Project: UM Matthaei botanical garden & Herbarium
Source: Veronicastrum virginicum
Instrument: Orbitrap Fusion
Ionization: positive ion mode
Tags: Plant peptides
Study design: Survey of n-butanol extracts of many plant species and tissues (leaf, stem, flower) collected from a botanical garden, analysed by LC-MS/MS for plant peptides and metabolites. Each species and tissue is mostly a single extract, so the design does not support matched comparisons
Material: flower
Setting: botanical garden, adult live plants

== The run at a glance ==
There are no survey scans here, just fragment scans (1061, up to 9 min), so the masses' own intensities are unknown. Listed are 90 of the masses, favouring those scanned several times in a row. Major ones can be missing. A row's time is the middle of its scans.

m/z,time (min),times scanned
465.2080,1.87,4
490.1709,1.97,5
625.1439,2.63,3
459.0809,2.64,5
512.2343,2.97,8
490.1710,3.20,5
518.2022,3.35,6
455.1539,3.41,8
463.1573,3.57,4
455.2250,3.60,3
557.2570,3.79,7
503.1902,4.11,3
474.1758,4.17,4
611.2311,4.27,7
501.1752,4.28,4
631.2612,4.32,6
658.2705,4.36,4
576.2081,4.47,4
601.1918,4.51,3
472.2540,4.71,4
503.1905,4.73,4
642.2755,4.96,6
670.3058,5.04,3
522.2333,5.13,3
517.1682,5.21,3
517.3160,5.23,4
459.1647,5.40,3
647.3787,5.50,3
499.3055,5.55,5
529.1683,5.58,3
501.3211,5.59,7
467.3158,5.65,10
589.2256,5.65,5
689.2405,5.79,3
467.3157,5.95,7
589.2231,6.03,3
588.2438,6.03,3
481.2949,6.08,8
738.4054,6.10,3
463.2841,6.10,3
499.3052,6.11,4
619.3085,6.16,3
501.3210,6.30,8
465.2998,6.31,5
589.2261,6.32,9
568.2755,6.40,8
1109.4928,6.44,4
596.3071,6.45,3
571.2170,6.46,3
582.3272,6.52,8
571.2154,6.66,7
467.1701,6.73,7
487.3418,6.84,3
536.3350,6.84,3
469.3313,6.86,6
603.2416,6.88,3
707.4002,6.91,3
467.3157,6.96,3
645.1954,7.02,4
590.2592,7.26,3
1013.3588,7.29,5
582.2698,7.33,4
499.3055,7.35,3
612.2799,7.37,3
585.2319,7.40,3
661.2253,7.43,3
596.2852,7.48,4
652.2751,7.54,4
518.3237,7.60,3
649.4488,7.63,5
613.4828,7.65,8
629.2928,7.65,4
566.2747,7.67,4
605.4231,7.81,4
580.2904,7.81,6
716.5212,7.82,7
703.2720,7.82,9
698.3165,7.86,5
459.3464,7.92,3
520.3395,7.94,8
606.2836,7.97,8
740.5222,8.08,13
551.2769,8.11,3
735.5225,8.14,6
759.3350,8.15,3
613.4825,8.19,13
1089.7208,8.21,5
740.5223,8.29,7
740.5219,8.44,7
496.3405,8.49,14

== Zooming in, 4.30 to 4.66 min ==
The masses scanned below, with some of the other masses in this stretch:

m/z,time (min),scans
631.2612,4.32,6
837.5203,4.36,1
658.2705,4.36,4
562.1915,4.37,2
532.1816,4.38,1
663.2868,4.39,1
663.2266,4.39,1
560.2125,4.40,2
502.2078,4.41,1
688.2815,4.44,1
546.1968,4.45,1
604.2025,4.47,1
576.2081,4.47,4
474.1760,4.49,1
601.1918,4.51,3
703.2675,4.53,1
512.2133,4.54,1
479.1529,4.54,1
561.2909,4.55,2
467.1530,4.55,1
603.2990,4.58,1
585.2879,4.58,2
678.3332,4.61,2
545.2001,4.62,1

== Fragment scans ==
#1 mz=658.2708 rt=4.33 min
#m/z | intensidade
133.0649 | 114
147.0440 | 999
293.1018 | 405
C30H44NO15+; most likely C30H40O15 as [M+NH4]+. No structure assigned. (p = 0.99).
Assigned peaks: 133.0649 = C9H9O+ | 147.0440 = C9H7O2+ | 293.1018 = C15H17O6+

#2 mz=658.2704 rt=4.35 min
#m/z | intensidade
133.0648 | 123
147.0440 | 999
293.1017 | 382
C30H44NO15+; most likely C30H40O15 as [M+NH4]+. No structure assigned. (p = 0.99). Likely class: Prenol lipids.
Assigned peaks: 133.0648 = C9H9O+ | 147.0440 = C9H7O2+ | 293.1017 = C15H17O6+

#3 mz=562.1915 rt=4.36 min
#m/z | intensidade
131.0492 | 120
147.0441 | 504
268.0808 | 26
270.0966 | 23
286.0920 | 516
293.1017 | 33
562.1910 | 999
Ranked ion formulas (unconfirmed): C27H32NO12+, score 0.88. Under C27H32NO12+: fragment formulas: 293.1017 C15H17O6+, 286.0920 C12H16NO7+, 270.0966 C12H16NO6+, 268.0808 C12H14NO6+, 147.0441 C9H7O2+.

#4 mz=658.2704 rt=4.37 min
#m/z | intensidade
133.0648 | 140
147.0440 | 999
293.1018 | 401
C30H44NO15+; most likely C30H40O15 as [M+NH4]+. No structure assigned. (p = 0.99).
Assigned peaks: 133.0648 = C9H9O+ | 147.0440 = C9H7O2+ | 293.1018 = C15H17O6+

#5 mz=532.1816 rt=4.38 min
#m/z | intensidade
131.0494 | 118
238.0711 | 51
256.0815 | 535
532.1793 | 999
Ranked ion formulas (unconfirmed): C26H30NO11+, score 0.80. Under C26H30NO11+: fragments: 256.0815 C11H14NO6+, 238.0711 C11H12NO5+.

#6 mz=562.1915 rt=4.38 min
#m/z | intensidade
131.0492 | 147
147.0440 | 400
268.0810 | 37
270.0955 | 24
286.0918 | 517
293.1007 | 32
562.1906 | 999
Ranked ion formulas (unconfirmed): C27H32NO12+, score 0.88. Under C27H32NO12+: peaks explained: 286.0918 C12H16NO7+, 268.0810 C12H14NO6+, 147.0440 C9H7O2+.

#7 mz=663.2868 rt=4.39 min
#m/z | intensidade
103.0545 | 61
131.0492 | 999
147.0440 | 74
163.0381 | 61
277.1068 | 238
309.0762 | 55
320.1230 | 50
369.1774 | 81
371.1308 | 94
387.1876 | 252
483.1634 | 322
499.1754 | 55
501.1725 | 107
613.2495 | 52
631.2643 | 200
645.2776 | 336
Ranked ion formulas (unconfirmed): C31H43N4O12+, score 0.24. Neutral losses: H2O to 645.2776, CH4O to 631.2643. Low-mass fragments fit 103.0545 C8H7+.

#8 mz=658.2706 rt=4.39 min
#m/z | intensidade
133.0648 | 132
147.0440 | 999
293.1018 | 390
C30H44NO15+; most likely C30H40O15 as [M+NH4]+. No structure assigned. (p = 0.99). Likely class: Prenol lipids.
Assigned peaks: 133.0648 = C9H9O+ | 147.0440 = C9H7O2+ | 293.1018 = C15H17O6+

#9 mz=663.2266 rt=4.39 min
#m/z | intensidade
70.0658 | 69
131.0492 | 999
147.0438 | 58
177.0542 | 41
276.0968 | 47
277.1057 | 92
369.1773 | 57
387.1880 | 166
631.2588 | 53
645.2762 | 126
Elutes with scan 1, and together they fit one molecule, C30H40O15, as [M+NH4]+ there and [M+Na]+ here. The ion is then C30H40NaO15+.
Assigned peaks: 147.0438 = C9H7O2+ | 177.0542 = C10H9O3+ | 277.1057 = C13H18NaO5+ | 369.1773 = C15H29O10+ | 387.1880 = C15H31O11+

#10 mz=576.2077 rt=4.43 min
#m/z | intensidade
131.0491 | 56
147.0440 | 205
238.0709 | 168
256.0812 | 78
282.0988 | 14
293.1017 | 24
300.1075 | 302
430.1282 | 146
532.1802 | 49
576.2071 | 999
Ion formula probably C28H34NO12+. (p = 0.51).
Assigned peaks: 147.0440 = C9H7O2+ | 238.0709 = C11H12NO5+ | 256.0812 = C11H14NO6+ | 282.0988 = C13H16NO6+ | 293.1017 = C15H17O6+ | 300.1075 = C13H18NO7+ | 430.1282 = C25H20NO6+ | 532.1802 = C26H30NO11+ loss of C2H4O | 576.2071 = C28H34NO12+ precursor

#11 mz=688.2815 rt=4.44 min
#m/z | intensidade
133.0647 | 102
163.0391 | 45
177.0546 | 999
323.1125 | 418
C31H46NO16+; most likely C31H42O16 as [M+NH4]+. No structure assigned. (p = 1.00). Likely class: Prenol lipids.
Assigned peaks: 133.0647 = C9H9O+ | 163.0391 = C9H7O3+ | 177.0546 = C10H9O3+ | 323.1125 = C16H19O7+

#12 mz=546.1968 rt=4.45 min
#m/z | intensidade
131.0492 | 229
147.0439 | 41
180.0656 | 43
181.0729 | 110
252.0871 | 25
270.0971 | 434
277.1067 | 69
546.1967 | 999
Ranked ion formulas (unconfirmed): C27H32NO11+, score 0.83. Under C27H32NO11+: peaks explained: 277.1067 C15H17O5+, 270.0971 C12H16NO6+, 252.0871 C12H14NO5+, 180.0656 C9H10NO3+, 147.0439 C9H7O2+.

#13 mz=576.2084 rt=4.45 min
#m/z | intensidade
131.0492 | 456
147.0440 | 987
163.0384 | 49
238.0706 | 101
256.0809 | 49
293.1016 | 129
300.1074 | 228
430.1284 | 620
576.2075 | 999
Ion formula probably C28H34NO12+. (p = 0.51).
Assigned peaks: 147.0440 = C9H7O2+ | 163.0384 = C9H7O3+ | 238.0706 = C11H12NO5+ | 256.0809 = C11H14NO6+ | 293.1016 = C15H17O6+ | 300.1074 = C13H18NO7+ | 430.1284 = C25H20NO6+ | 576.2075 = C28H34NO12+ precursor

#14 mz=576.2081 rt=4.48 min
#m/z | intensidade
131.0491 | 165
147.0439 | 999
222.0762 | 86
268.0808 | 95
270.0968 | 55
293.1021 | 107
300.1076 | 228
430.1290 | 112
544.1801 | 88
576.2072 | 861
Ion formula probably C28H34NO12+. (p = 0.51).
Assigned peaks: 147.0439 = C9H7O2+ | 222.0762 = C11H12NO4+ | 268.0808 = C12H14NO6+ | 270.0968 = C12H16NO6+ | 293.1021 = C15H17O6+ | 300.1076 = C13H18NO7+ | 430.1290 = C25H20NO6+ | 544.1801 = C27H30NO11+ loss of CH4O | 576.2072 = C28H34NO12+ precursor

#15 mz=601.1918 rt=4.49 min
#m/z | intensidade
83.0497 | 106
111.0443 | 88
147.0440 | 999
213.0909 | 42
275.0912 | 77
Ion formula probably C30H33O13+. (p = 0.87).
Assigned peaks: 83.0497 = C5H7O+ | 111.0443 = C6H7O2+ | 147.0440 = C9H7O2+ | 213.0909 = C14H13O2+ | 275.0912 = C15H15O5+

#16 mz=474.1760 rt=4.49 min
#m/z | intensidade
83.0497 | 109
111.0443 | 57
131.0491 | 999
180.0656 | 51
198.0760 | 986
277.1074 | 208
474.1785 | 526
The ion is C24H28NO9+. (p = 0.98).
Assigned peaks: 83.0497 = C5H7O+ | 111.0443 = C6H7O2+ | 180.0656 = C9H10NO3+ | 198.0760 = C9H12NO4+ | 277.1074 = C15H17O5+ | 474.1785 = C24H28NO9+ precursor

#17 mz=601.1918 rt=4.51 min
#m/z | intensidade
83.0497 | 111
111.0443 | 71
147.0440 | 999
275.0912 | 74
Ion formula probably C30H33O13+. (p = 0.87).
Assigned peaks: 83.0497 = C5H7O+ | 111.0443 = C6H7O2+ | 147.0440 = C9H7O2+ | 275.0912 = C15H15O5+

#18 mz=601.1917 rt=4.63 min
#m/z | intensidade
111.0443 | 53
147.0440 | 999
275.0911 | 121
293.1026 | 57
Ion formula probably C30H33O13+. (p = 0.87).
Assigned peaks: 111.0443 = C6H7O2+ | 147.0440 = C9H7O2+ | 275.0911 = C15H15O5+ | 293.1026 = C15H17O6+

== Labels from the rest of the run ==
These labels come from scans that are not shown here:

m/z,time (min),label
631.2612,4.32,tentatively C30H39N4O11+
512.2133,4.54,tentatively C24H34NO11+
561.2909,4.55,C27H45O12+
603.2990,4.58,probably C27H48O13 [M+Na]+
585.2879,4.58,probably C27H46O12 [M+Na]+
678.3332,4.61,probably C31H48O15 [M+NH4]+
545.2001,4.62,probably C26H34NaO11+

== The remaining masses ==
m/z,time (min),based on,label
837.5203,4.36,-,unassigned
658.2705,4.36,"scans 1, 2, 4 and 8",probably C30H40O15 [M+NH4]+
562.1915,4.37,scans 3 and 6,unassigned
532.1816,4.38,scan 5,unassigned
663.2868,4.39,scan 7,unassigned
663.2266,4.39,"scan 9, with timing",probably [M+Na]+ of the molecule that gives 658.2705 (C30H40O15)
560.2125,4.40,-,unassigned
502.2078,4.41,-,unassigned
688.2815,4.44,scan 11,probably C31H42O16 [M+NH4]+
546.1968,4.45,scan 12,unassigned
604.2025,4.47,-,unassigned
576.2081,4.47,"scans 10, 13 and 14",tentatively C28H34NO12+
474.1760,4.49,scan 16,C24H28NO9+
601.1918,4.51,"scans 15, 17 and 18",tentatively C30H33O13+
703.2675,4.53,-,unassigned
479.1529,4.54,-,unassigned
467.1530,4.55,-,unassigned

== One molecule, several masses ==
- At 4.36 min, 2 masses probably come from one molecule, C30H40O15: 658.2705 [M+NH4]+ and 663.2266 [M+Na]+.